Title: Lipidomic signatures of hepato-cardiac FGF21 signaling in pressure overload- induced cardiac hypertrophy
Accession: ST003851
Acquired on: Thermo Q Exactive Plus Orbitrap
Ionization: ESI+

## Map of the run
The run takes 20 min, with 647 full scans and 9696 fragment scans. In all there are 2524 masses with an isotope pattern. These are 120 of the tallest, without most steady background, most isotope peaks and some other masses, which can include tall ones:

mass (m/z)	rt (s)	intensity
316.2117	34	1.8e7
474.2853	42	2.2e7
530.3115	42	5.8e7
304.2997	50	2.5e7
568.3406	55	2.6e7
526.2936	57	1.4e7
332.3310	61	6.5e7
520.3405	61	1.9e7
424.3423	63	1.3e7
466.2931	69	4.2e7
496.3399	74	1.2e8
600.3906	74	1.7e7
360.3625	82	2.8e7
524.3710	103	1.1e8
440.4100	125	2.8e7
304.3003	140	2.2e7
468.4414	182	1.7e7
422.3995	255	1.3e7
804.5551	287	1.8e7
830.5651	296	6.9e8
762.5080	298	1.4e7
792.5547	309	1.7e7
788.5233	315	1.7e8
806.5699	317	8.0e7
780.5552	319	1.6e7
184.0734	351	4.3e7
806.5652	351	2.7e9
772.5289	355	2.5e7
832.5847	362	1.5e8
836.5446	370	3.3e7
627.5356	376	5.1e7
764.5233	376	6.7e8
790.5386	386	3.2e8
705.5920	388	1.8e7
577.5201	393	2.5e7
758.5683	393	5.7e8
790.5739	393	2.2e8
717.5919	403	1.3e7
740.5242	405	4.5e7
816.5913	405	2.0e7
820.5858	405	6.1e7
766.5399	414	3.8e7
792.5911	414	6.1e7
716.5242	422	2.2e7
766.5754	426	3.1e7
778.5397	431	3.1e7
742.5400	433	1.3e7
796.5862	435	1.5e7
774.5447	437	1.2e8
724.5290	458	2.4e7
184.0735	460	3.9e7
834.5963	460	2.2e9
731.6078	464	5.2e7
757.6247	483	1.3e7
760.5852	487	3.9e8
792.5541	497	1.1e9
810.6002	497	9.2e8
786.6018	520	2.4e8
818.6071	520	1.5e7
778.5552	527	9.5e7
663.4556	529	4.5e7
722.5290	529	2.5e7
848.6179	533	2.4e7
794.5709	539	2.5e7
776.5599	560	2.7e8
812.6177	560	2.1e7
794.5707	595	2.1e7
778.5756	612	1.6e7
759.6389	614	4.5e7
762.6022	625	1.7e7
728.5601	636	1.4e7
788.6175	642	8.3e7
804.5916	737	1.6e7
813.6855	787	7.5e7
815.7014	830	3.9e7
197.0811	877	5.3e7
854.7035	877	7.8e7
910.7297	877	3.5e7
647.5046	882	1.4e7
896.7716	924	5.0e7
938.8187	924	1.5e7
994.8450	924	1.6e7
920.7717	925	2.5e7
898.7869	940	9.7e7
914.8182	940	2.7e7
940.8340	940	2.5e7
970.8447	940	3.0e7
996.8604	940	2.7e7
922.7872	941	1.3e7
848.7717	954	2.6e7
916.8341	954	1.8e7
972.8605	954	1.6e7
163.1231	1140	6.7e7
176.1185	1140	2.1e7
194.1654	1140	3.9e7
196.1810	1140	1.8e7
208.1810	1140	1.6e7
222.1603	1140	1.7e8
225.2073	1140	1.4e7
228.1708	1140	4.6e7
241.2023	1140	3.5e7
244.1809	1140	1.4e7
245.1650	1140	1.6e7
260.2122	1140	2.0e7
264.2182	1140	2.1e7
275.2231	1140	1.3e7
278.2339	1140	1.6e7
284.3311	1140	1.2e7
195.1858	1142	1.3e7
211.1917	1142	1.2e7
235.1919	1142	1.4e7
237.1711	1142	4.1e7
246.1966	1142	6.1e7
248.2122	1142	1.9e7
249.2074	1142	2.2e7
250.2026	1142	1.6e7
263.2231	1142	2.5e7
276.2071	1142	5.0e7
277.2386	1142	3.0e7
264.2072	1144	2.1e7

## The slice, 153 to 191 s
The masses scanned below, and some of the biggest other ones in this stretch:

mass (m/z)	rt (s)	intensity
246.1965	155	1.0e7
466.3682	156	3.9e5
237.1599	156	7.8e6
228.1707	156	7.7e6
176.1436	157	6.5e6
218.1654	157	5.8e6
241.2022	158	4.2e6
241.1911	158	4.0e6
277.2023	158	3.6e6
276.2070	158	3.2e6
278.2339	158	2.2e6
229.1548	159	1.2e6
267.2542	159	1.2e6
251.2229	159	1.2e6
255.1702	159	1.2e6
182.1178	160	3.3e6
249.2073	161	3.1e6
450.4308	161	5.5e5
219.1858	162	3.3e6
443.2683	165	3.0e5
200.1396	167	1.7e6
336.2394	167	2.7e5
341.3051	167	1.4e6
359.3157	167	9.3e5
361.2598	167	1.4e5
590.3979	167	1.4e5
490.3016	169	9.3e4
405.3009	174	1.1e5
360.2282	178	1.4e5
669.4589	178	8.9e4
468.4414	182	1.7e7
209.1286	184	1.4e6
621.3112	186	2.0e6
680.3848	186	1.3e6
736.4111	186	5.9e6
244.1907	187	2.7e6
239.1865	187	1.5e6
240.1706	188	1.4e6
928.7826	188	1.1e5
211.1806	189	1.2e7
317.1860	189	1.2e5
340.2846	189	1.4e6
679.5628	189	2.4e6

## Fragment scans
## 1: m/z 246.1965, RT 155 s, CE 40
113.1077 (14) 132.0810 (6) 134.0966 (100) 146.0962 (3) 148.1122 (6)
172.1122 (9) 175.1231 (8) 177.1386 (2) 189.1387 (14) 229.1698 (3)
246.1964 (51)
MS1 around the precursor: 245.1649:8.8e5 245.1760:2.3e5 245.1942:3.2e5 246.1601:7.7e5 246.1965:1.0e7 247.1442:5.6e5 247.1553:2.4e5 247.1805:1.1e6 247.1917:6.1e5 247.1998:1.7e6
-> Ranked ion formulas (unconfirmed): C15H24N3+ 0.88. If right, neutral C15H23N3, [M+H]+. Under C15H24N3+: fragments: 189.1387 C12H17N2+, 175.1231 C11H15N2+, 172.1122 C12H14N+, 148.1122 C10H14N+, 132.0810 C9H10N+, 113.1077 C6H13N2+. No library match.

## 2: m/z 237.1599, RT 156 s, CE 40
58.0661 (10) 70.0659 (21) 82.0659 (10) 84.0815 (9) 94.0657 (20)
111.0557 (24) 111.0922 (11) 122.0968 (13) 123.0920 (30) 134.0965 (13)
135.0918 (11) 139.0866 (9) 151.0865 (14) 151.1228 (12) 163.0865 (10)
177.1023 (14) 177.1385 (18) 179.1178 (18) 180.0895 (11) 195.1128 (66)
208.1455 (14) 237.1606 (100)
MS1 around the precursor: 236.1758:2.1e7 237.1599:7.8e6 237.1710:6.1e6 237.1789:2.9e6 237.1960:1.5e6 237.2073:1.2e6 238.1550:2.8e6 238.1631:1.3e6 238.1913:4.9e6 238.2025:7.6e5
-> Composition C13H21N2O2+; not identified further. This ion alone may not settle the call. Estimated probability 0.92. The spectrum may be mixed.
Fragment ions:
  237.1606: precursor
  180.0895: C9H12N2O2+•
  177.1023: C10H13N2O+ (loss of C3H8O)
  163.0865: C9H11N2O+ (loss of C4H10O)
  151.1228: C9H15N2+ (loss of C4H6O2)
  151.0865: C8H11N2O+ (loss of C5H10O)
  139.0866: C7H11N2O+ (loss of C6H10O)
  123.0920: C7H11N2+ (loss of C6H10O2)
  111.0922: C6H11N2+ (loss of C7H10O2)
  111.0557: C5H7N2O+ (loss of C8H14O)
  94.0657: C6H8N+ (loss of C7H13NO2)
  84.0815: C5H10N+ (loss of C8H11NO2)
  82.0659: C5H8N+ (loss of C8H13NO2)
  70.0659: C4H8N+ (loss of C9H13NO2)
  58.0661: C3H8N+ (loss of C10H13NO2)

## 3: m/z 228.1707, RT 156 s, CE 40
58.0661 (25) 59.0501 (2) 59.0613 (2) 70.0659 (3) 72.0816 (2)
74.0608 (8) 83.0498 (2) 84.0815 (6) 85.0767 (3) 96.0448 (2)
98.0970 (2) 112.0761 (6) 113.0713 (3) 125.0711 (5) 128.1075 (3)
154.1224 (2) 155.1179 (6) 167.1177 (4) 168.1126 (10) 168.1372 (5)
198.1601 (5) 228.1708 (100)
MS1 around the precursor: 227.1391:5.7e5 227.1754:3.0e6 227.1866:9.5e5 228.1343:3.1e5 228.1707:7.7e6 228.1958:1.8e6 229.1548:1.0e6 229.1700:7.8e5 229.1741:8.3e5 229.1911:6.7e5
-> Ion formula probably C11H22N3O2+. This ion alone may not settle the call. Estimated probability 0.82.
Fragment ions:
  228.1708: precursor
  155.1179: C8H15N2O+ (loss of C3H7NO)
  128.1075: C7H14NO+ (loss of C4H8N2O)
  125.0711: C6H9N2O+ (loss of C5H13NO)
  113.0713: C5H9N2O+ (loss of C6H13NO)
  112.0761: C6H10NO+ (loss of C5H12N2O)
  98.0970: C6H12N+ (loss of C5H10N2O2)
  96.0448: C5H6NO+ (loss of C6H16N2O)
  85.0767: C4H9N2+ (loss of C7H13NO2)
  84.0815: C5H10N+ (loss of C6H12N2O2)
  83.0498: C5H7O+ (loss of C6H15N3O)
  74.0608: C3H8NO+ (loss of C8H14N2O)
  72.0816: C4H10N+ (loss of C7H12N2O2)
  70.0659: C4H8N+ (loss of C7H14N2O2)
  59.0613: C2H7N2+ (loss of C9H15NO2)
  59.0501: C3H7O+ (loss of C8H15N3O)
  58.0661: C3H8N+ (loss of C8H14N2O2)

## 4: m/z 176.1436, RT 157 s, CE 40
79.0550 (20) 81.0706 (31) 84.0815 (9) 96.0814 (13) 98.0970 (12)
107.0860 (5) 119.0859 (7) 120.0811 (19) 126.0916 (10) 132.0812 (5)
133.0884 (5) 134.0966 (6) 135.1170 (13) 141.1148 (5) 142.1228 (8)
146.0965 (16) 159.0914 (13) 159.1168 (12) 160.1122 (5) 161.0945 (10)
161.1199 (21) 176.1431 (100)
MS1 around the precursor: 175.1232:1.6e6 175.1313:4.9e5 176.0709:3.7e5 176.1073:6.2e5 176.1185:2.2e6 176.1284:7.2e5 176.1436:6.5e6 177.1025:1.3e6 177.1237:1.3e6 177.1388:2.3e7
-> Composition C12H18N+; not identified further. Estimated probability 0.95.
Fragment ions:
  176.1431: precursor
  161.1199: C11H15N+•
  160.1122: C11H14N+ (loss of CH4)
  159.1168: C12H15+ (loss of NH3)
  146.0965: C10H12N+ (loss of C2H6)
  135.1170: C10H15+ (loss of C2H3N)
  132.0812: C9H10N+ (loss of C3H8)
  119.0859: C9H11+ (loss of C3H7N)
  107.0860: C8H11+ (loss of C4H7N)
  98.0970: C6H12N+ (loss of C6H6)
  96.0814: C6H10N+ (loss of C6H8)
  84.0815: C5H10N+ (loss of C7H8)
  81.0706: C6H9+ (loss of C6H9N)
  79.0550: C6H7+ (loss of C6H11N)

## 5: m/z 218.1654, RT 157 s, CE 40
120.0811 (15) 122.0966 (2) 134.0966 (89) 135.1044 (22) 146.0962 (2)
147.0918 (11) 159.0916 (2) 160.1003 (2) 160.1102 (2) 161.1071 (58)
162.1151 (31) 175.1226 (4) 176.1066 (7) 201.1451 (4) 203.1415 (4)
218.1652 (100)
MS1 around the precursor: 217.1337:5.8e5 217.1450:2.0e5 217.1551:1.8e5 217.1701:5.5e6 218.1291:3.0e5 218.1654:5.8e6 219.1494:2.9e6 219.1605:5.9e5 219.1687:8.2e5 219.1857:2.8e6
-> Ion formula probably C13H20N3+. Estimated probability 0.54.
Fragment ions:
  218.1652: precursor
  162.1151: C10H14N2+•
  147.0918: C9H11N2+ (loss of C4H9N)

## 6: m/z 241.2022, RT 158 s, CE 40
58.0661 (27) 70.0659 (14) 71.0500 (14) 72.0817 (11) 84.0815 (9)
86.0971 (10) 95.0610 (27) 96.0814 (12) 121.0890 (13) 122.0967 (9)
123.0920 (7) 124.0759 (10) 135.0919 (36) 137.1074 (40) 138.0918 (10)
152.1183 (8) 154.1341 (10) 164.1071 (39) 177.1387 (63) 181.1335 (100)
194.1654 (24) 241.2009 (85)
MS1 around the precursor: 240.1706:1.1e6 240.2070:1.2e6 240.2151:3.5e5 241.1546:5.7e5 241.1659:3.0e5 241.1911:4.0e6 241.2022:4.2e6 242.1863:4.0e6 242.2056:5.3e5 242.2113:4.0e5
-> By mass alone: 154.1341 C8H16N3+, 137.1074 C8H13N2+, 123.0920 C7H11N2+, 96.0814 C6H10N+, 95.0610 C5H7N2+, 86.0971 C5H12N+, 84.0815 C5H10N+, 72.0817 C4H10N+, 70.0659 C4H8N+, 58.0661 C3H8N+. No confident formula. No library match. The spectrum may be mixed.

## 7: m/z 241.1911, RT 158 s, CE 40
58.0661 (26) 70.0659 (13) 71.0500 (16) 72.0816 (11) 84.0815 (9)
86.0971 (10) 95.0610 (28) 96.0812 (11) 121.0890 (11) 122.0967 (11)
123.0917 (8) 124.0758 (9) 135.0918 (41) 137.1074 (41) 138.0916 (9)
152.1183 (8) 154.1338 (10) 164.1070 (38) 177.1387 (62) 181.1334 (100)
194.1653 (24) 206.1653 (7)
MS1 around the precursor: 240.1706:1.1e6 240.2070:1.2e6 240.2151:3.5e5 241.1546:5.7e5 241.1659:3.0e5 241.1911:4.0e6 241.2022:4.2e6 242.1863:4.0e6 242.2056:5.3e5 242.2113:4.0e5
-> By mass alone: 137.1074 C8H13N2+, 123.0917 C7H11N2+, 96.0812 C6H10N+, 95.0610 C5H7N2+, 86.0971 C5H12N+, 84.0815 C5H10N+, 72.0816 C4H10N+, 71.0500 C4H7O+, 70.0659 C4H8N+, 58.0661 C3H8N+. No confident formula. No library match. The spectrum may be mixed.

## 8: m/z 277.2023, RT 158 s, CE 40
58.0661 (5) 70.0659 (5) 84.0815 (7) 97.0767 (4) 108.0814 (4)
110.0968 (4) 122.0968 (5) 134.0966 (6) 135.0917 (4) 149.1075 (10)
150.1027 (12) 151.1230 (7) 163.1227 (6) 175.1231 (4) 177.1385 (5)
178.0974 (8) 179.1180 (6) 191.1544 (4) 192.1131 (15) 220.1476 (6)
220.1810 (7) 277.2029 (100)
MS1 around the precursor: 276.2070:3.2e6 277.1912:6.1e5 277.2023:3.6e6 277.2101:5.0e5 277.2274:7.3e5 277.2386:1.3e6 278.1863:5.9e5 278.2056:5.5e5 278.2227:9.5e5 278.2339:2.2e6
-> By mass alone: 150.1027 C8H12N3+, 149.1075 C9H13N2+, 110.0968 C7H12N+, 108.0814 C7H10N+, 97.0767 C5H9N2+, 84.0815 C5H10N+, 70.0659 C4H8N+, 58.0661 C3H8N+. No confident formula. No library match. The spectrum may be mixed.

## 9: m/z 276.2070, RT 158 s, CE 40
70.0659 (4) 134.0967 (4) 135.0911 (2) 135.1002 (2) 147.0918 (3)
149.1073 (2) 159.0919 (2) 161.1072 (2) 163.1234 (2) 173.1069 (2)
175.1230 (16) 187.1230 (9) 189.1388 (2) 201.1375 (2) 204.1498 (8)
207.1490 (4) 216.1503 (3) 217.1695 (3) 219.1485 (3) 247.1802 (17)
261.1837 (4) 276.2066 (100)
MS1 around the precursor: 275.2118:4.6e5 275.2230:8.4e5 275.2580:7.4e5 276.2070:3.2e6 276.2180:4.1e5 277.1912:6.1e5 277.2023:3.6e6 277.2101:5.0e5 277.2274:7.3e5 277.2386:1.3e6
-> By mass alone: 163.1234 C10H15N2+, 159.0919 C10H11N2+, 147.0918 C9H11N2+, 70.0659 C4H8N+. No confident formula. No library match.

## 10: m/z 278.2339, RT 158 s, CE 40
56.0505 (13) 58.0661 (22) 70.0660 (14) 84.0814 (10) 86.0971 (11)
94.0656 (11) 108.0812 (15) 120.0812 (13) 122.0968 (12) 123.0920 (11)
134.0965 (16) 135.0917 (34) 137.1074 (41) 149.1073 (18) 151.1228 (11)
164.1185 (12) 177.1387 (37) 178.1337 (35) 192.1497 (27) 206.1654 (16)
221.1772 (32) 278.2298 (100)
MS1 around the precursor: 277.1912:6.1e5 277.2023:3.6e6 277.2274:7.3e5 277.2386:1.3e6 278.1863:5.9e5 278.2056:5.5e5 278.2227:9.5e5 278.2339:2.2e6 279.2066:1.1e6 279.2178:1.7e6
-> By mass alone: 164.1185 C9H14N3+, 137.1074 C8H13N2+, 123.0920 C7H11N2+, 86.0971 C5H12N+, 70.0660 C4H8N+, 58.0661 C3H8N+. No confident formula. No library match. The spectrum may be mixed.

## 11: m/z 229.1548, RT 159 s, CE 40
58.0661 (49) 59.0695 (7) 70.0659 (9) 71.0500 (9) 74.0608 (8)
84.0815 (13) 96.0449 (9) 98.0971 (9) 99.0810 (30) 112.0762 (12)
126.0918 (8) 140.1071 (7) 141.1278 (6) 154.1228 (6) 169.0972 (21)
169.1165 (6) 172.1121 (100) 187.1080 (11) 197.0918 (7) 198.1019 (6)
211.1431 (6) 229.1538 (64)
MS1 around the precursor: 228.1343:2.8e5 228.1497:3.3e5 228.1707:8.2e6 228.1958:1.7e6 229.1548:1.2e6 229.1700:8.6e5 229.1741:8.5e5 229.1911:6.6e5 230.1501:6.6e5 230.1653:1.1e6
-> Composition C11H21N2O3+; not identified further. This ion alone may not settle the call. Estimated probability 0.94. The spectrum may be mixed.
Fragment ions:
  229.1538: precursor
  187.1080: C8H15N2O3+ (loss of C3H6)
  169.0972: C8H13N2O2+ (loss of C3H8O)
  154.1228: C9H16NO+ (loss of C2H5NO2)
  141.1278: C9H17O+ (loss of C2H4N2O2)
  140.1071: C8H14NO+ (loss of C3H7NO2)
  126.0918: C7H12NO+ (loss of C4H9NO2)
  112.0762: C6H10NO+ (loss of C5H11NO2)
  99.0810: C6H11O+ (loss of C5H10N2O2)
  98.0971: C6H12N+ (loss of C5H9NO3)
  96.0449: C5H6NO+ (loss of C6H15NO2)
  84.0815: C5H10N+ (loss of C6H11NO3)
  74.0608: C3H8NO+ (loss of C8H13NO2)
  71.0500: C4H7O+ (loss of C7H14N2O2)
  70.0659: C4H8N+ (loss of C7H13NO3)
  58.0661: C3H8N+ (loss of C8H13NO3)

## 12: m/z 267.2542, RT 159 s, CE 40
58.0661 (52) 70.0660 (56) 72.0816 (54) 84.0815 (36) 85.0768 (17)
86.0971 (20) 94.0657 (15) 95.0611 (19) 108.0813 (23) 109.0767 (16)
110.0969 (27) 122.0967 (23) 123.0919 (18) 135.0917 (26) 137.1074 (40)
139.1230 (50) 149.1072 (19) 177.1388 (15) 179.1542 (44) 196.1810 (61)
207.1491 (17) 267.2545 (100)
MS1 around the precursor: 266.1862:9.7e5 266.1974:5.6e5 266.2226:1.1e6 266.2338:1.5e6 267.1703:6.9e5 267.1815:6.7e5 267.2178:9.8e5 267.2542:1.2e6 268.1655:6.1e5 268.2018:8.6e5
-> By mass alone: 139.1230 C8H15N2+, 137.1074 C8H13N2+, 123.0919 C7H11N2+, 110.0969 C7H12N+, 109.0767 C6H9N2+, 108.0813 C7H10N+, 95.0611 C5H7N2+, 94.0657 C6H8N+, 86.0971 C5H12N+, 85.0768 C4H9N2+, 84.0815 C5H10N+, 72.0816 C4H10N+, 70.0660 C4H8N+, 58.0661 C3H8N+. No confident formula. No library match. The spectrum may be mixed.

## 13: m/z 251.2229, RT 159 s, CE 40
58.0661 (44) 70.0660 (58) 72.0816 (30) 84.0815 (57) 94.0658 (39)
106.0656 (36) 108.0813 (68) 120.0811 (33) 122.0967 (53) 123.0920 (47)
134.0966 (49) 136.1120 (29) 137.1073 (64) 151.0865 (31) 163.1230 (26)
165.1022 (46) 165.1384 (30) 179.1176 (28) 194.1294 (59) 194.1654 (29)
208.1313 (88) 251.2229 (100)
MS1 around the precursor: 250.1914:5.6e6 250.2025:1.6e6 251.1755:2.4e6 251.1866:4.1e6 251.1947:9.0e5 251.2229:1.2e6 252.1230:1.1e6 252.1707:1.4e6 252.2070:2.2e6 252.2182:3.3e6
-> Ion formula probably C14H27N4+. This ion alone may not settle the call. Estimated probability 0.88. The spectrum may be mixed.
Fragment ions:
  251.2229: precursor
  194.1654: C11H20N3+ (loss of C3H7N)
  163.1230: C10H15N2+ (loss of C4H12N2)
  137.1073: C8H13N2+ (loss of C6H14N2)
  136.1120: C9H14N+ (loss of C5H13N3)
  123.0920: C7H11N2+ (loss of C7H16N2)
  108.0813: C7H10N+ (loss of C7H17N3)
  106.0656: C7H8N+ (loss of C7H19N3)
  94.0658: C6H8N+ (loss of C8H19N3)
  84.0815: C5H10N+ (loss of C9H17N3)
  72.0816: C4H10N+ (loss of C10H17N3)
  70.0660: C4H8N+ (loss of C10H19N3)
  58.0661: C3H8N+ (loss of C11H19N3)

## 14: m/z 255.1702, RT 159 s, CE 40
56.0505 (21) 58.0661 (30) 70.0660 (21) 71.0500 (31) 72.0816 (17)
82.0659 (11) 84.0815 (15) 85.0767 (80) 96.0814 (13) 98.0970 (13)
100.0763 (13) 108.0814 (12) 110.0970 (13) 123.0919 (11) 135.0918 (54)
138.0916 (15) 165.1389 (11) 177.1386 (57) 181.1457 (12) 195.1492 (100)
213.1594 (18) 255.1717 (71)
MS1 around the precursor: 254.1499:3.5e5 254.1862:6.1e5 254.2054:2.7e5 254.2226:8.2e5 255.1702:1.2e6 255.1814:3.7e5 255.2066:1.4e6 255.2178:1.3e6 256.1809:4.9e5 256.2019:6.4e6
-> Precursor loses C2H4O2 to 195.1492. By mass alone: 165.1389 C10H17N2+, 123.0919 C7H11N2+, 110.0970 C7H12N+, 108.0814 C7H10N+, 100.0763 C5H10NO+, 98.0970 C6H12N+, 96.0814 C6H10N+, 85.0767 C4H9N2+, 84.0815 C5H10N+, 82.0659 C5H8N+, 72.0816 C4H10N+, 71.0500 C4H7O+, 70.0660 C4H8N+, 58.0661 C3H8N+, 56.0505 C3H6N+. No confident formula. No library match. The spectrum may be mixed.

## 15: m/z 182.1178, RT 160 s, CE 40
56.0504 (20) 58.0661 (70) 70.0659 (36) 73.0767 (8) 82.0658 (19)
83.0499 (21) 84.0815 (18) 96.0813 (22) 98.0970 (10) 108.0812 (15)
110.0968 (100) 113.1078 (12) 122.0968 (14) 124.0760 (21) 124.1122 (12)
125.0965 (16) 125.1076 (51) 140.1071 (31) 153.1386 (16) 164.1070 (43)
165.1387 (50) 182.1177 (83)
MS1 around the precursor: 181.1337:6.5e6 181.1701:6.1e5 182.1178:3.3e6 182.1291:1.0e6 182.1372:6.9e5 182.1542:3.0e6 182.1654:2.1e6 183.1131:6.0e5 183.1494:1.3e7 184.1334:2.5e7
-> Composition C10H16NO2+; not identified further. Estimated probability 0.99.
Fragment ions:
  182.1177: precursor
  164.1070: C10H14NO+ (loss of H2O)
  140.1071: C8H14NO+ (loss of C2H2O)
  125.0965: C8H13O+ (loss of C2H3NO)
  124.1122: C8H14N+ (loss of C2H2O2)
  124.0760: C7H10NO+ (loss of C3H6O)
  110.0968: C7H12N+ (loss of C3H4O2)
  108.0812: C7H10N+ (loss of C3H6O2)
  98.0970: C6H12N+ (loss of C4H4O2)
  96.0813: C6H10N+ (loss of C4H6O2)
  84.0815: C5H10N+ (loss of C5H6O2)
  83.0499: C5H7O+ (loss of C5H9NO)
  82.0658: C5H8N+ (loss of C5H8O2)
  70.0659: C4H8N+ (loss of C6H8O2)
  58.0661: C3H8N+ (loss of C7H8O2)
  56.0504: C3H6N+ (loss of C7H10O2)

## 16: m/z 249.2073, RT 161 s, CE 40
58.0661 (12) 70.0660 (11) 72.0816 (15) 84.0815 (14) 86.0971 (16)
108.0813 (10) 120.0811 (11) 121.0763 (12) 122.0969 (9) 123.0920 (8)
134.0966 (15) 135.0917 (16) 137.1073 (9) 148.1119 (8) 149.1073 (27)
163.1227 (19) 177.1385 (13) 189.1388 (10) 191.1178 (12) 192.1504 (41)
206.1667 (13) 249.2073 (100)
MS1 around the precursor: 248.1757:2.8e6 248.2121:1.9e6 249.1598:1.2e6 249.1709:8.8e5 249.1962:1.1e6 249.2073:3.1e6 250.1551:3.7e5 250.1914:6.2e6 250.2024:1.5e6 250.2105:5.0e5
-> Composition C14H25N4+; not identified further. This ion alone may not settle the call. Estimated probability 0.90.
Fragment ions:
  249.2073: precursor
  206.1667: C12H20N3+ (loss of C2H5N)
  192.1504: C11H18N3+ (loss of C3H7N)
  189.1388: C12H17N2+ (loss of C2H8N2)
  149.1073: C9H13N2+ (loss of C5H12N2)
  148.1119: C10H14N+ (loss of C4H11N3)
  137.1073: C8H13N2+ (loss of C6H12N2)
  123.0920: C7H11N2+ (loss of C7H14N2)
  121.0763: C7H9N2+ (loss of C7H16N2)
  108.0813: C7H10N+ (loss of C7H15N3)
  86.0971: C5H12N+ (loss of C9H13N3)
  84.0815: C5H10N+ (loss of C9H15N3)
  72.0816: C4H10N+ (loss of C10H15N3)
  70.0660: C4H8N+ (loss of C10H17N3)
  58.0661: C3H8N+ (loss of C11H17N3)

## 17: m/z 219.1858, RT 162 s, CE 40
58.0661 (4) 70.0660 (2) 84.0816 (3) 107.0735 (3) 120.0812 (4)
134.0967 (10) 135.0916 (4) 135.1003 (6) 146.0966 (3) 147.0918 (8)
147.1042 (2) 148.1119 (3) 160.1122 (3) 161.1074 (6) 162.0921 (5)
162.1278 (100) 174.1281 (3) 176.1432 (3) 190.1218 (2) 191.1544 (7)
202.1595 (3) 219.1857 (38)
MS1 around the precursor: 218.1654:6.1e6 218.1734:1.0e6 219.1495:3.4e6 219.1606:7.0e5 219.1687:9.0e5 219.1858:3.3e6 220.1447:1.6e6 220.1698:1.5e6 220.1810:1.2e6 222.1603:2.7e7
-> C14H23N2+; most likely C14H22N2 as [M+H]+. No structure assigned. Estimated probability 0.94.
Fragment ions:
  219.1857: precursor
  191.1544: C12H19N2+ (loss of C2H4)
  162.1278: C11H16N+ (loss of C3H7N)
  161.1074: C10H13N2+ (loss of C4H10)
  147.0918: C9H11N2+ (loss of C5H12)
  58.0661: C3H8N+ (loss of C11H15N)

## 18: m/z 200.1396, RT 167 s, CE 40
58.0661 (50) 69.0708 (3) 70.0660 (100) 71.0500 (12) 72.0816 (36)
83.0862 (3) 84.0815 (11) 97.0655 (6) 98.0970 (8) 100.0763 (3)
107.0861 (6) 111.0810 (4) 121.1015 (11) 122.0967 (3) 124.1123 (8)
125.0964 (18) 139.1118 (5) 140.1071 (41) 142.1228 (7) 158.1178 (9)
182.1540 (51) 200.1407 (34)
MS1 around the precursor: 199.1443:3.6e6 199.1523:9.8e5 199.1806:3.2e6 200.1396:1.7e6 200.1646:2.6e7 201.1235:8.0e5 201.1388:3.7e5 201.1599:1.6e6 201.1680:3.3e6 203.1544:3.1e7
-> Composition C9H18N3O2+; not identified further. Estimated probability 0.92.
Fragment ions:
  200.1407: precursor
  158.1178: C8H16NO2+ (loss of CH2N2)
  142.1228: C8H16NO+ (loss of CH2N2O)
  140.1071: C8H14NO+ (loss of CH4N2O)
  125.0964: C8H13O+ (loss of CH5N3O)
  124.1123: C8H14N+ (loss of CH4N2O2)
  107.0861: C8H11+ (loss of CH7N3O2)
  98.0970: C6H12N+ (loss of C3H6N2O2)
  97.0655: C6H9O+ (loss of C3H9N3O)
  84.0815: C5H10N+ (loss of C4H8N2O2)
  72.0816: C4H10N+ (loss of C5H8N2O2)
  71.0500: C4H7O+ (loss of C5H11N3O)
  70.0660: C4H8N+ (loss of C5H10N2O2)
  58.0661: C3H8N+ (loss of C6H10N2O2)

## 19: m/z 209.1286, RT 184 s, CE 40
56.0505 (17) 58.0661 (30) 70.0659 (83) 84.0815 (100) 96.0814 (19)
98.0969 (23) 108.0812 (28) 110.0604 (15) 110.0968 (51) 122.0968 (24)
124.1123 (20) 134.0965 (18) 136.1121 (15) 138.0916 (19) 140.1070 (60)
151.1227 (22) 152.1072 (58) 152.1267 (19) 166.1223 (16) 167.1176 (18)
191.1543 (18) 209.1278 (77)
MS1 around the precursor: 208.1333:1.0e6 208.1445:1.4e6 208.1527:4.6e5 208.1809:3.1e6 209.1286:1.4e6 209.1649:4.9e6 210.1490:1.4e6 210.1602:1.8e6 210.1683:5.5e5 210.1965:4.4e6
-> Ion formula probably C11H17N2O2+. This ion alone may not settle the call. Estimated probability 0.68. The spectrum may be mixed.
Fragment ions:
  209.1278: precursor
  152.1072: C9H14NO+ (loss of C2H3NO)
  140.1070: C8H14NO+ (loss of C3H3NO)
  138.0916: C8H12NO+ (loss of C3H5NO)
  136.1121: C9H14N+ (loss of C2H3NO2)
  124.1123: C8H14N+ (loss of C3H3NO2)
  110.0968: C7H12N+ (loss of C4H5NO2)
  110.0604: C6H8NO+ (loss of C5H9NO)
  108.0812: C7H10N+ (loss of C4H7NO2)
  98.0969: C6H12N+ (loss of C5H5NO2)
  96.0814: C6H10N+ (loss of C5H7NO2)
  84.0815: C5H10N+ (loss of C6H7NO2)
  70.0659: C4H8N+ (loss of C7H9NO2)
  58.0661: C3H8N+ (loss of C8H9NO2)
  56.0505: C3H6N+ (loss of C8H11NO2)

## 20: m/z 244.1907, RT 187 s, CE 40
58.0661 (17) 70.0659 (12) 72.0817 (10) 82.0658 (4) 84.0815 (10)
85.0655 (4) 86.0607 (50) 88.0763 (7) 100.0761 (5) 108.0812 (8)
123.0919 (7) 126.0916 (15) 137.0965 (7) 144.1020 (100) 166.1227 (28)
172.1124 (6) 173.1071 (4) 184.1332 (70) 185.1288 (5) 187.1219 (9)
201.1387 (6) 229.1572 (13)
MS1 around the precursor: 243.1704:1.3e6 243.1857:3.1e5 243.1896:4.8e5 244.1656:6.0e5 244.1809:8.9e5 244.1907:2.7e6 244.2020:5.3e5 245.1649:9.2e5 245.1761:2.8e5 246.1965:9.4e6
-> Ion formula probably C13H26NO3+. Estimated probability 0.76.
Fragment ions:
  166.1227: C10H16NO+
  144.1020: C7H14NO2+ (loss of C6H12O)
  126.0916: C7H12NO+ (loss of C6H14O2)
  108.0812: C7H10N+
  100.0761: C5H10NO+ (loss of C8H16O2)
  88.0763: C4H10NO+ (loss of C9H16O2)
  86.0607: C4H8NO+ (loss of C9H18O2)
  85.0655: C5H9O+ (loss of C8H17NO2)
  84.0815: C5H10N+ (loss of C8H16O3)
  82.0658: C5H8N+ (loss of C8H18O3)
  72.0817: C4H10N+ (loss of C9H16O3)
  70.0659: C4H8N+ (loss of C9H18O3)
  58.0661: C3H8N+ (loss of C10H18O3)

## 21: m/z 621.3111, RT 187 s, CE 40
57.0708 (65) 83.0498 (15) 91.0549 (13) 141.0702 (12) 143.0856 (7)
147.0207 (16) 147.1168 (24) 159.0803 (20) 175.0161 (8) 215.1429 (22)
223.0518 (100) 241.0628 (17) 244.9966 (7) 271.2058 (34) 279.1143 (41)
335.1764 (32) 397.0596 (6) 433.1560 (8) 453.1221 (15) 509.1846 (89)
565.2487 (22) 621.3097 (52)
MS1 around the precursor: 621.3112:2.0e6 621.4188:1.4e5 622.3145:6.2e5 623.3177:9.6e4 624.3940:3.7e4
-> Precursor loses C4H8 to 565.2487. By mass alone: 141.0702 C11H9+, 91.0549 C7H7+, 83.0498 C5H7O+, 57.0708 C4H9+. No confident formula. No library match.

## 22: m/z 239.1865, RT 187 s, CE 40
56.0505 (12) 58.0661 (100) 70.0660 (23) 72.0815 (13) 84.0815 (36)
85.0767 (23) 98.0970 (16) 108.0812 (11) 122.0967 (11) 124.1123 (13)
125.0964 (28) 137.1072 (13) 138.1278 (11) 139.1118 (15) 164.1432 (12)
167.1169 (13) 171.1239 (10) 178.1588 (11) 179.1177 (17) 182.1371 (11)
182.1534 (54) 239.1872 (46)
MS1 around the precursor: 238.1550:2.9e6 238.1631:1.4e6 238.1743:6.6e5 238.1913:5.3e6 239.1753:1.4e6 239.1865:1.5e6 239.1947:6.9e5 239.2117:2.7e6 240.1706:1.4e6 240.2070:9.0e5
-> Ion formula probably C12H23N4O+. This ion alone may not settle the call. Estimated probability 0.68. The spectrum may be mixed.
Fragment ions:
  239.1872: precursor
  139.1118: C9H15O+ (loss of C3H8N4)
  138.1278: C9H16N+ (loss of C3H7N3O)
  137.1072: C8H13N2+ (loss of C4H10N2O)
  125.0964: C8H13O+ (loss of C4H10N4)
  124.1123: C8H14N+ (loss of C4H9N3O)
  108.0812: C7H10N+ (loss of C5H13N3O)
  98.0970: C6H12N+ (loss of C6H11N3O)
  85.0767: C4H9N2+ (loss of C8H14N2O)
  84.0815: C5H10N+ (loss of C7H13N3O)
  72.0815: C4H10N+ (loss of C8H13N3O)
  70.0660: C4H8N+ (loss of C8H15N3O)
  58.0661: C3H8N+ (loss of C9H15N3O)
  56.0505: C3H6N+ (loss of C9H17N3O)

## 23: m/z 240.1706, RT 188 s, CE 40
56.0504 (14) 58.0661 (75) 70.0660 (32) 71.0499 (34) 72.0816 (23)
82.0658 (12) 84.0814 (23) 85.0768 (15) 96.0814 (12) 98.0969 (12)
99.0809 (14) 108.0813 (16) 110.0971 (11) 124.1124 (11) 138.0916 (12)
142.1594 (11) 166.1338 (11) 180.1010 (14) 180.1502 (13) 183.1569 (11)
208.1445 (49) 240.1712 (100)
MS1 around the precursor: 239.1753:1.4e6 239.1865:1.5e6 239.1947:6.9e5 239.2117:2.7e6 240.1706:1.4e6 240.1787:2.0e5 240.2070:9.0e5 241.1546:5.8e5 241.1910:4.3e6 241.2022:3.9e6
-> Composition C12H22N3O2+; not identified further. This ion alone may not settle the call. Estimated probability 0.90.
Fragment ions:
  240.1712: precursor
  180.1502: C10H18N3+ (loss of C2H4O2)
  142.1594: C9H20N+ (loss of C3H2N2O2)
  138.0916: C8H12NO+ (loss of C4H10N2O)
  124.1124: C8H14N+ (loss of C4H8N2O2)
  110.0971: C7H12N+ (loss of C5H10N2O2)
  108.0813: C7H10N+ (loss of C5H12N2O2)
  99.0809: C6H11O+ (loss of C6H11N3O)
  98.0969: C6H12N+ (loss of C6H10N2O2)
  96.0814: C6H10N+ (loss of C6H12N2O2)
  85.0768: C4H9N2+ (loss of C8H13NO2)
  84.0814: C5H10N+ (loss of C7H12N2O2)
  82.0658: C5H8N+ (loss of C7H14N2O2)
  72.0816: C4H10N+ (loss of C8H12N2O2)
  71.0499: C4H7O+ (loss of C8H15N3O)
  70.0660: C4H8N+ (loss of C8H14N2O2)
  58.0661: C3H8N+ (loss of C9H14N2O2)
  56.0504: C3H6N+ (loss of C9H16N2O2)

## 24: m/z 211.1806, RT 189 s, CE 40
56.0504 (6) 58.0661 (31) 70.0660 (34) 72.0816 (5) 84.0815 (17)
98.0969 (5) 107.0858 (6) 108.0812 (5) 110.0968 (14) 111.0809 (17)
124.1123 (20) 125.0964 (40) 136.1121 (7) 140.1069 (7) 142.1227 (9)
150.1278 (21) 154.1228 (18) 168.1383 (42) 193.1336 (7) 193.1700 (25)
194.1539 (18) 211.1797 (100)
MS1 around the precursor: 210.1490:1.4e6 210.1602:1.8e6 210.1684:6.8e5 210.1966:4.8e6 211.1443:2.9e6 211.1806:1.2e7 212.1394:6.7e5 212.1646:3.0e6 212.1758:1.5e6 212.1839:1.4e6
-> Precursor loses NH3 to 194.1539, H2O to 193.1700. By mass alone: 150.1278 C10H16N+, 136.1121 C9H14N+, 124.1123 C8H14N+, 111.0809 C7H11O+, 110.0968 C7H12N+, 108.0812 C7H10N+, 107.0858 C8H11+, 98.0969 C6H12N+, 84.0815 C5H10N+, 72.0816 C4H10N+, 70.0660 C4H8N+, 58.0661 C3H8N+, 56.0504 C3H6N+. No confident formula. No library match.

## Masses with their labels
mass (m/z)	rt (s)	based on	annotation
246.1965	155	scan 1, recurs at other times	unassigned (perhaps background, or a peak's tail)
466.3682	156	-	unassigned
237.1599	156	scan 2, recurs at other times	probably C13H21N2O2+ (the spectrum may be mixed) (perhaps background, or a peak's tail)
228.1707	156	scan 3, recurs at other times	tentatively C11H22N3O2+ (perhaps background, or a peak's tail)
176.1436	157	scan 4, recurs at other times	C12H18N+ (perhaps background, or a peak's tail)
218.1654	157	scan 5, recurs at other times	tentatively C13H20N3+ (perhaps background, or a peak's tail)
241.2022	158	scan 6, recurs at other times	unassigned (perhaps background, or a peak's tail)
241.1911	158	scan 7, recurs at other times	unassigned (perhaps background, or a peak's tail)
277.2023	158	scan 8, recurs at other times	unassigned (perhaps background, or a peak's tail)
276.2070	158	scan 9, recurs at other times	unassigned (perhaps background, or a peak's tail)
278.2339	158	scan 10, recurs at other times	unassigned (perhaps background, or a peak's tail)
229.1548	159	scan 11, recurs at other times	probably C11H21N2O3+ (the spectrum may be mixed) (perhaps background, or a peak's tail)
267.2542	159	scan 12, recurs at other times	unassigned (perhaps background, or a peak's tail)
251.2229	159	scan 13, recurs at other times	tentatively C14H27N4+ (the spectrum may be mixed) (perhaps background, or a peak's tail)
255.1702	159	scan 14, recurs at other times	unassigned (perhaps background, or a peak's tail)
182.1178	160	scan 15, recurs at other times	C10H16NO2+ (perhaps background, or a peak's tail)
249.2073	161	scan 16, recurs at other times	probably C14H25N4+ (perhaps background, or a peak's tail)
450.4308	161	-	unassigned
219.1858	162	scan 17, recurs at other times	probably C14H22N2 [M+H]+ (perhaps background, or a peak's tail)
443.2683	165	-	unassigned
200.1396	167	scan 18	C9H18N3O2+
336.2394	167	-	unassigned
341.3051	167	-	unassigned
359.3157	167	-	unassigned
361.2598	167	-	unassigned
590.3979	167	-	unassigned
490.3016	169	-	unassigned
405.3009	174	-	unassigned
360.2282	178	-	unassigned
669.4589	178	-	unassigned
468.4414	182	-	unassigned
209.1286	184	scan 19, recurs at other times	tentatively C11H17N2O2+ (the spectrum may be mixed) (perhaps background, or a peak's tail)
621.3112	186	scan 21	unassigned
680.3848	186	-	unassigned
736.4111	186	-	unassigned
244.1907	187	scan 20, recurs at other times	tentatively C13H26NO3+ (perhaps background, or a peak's tail)
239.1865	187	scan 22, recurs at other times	tentatively C12H23N4O+ (the spectrum may be mixed) (perhaps background, or a peak's tail)
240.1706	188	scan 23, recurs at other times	probably C12H22N3O2+ (perhaps background, or a peak's tail)
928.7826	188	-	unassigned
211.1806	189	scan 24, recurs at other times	unassigned (perhaps background, or a peak's tail)
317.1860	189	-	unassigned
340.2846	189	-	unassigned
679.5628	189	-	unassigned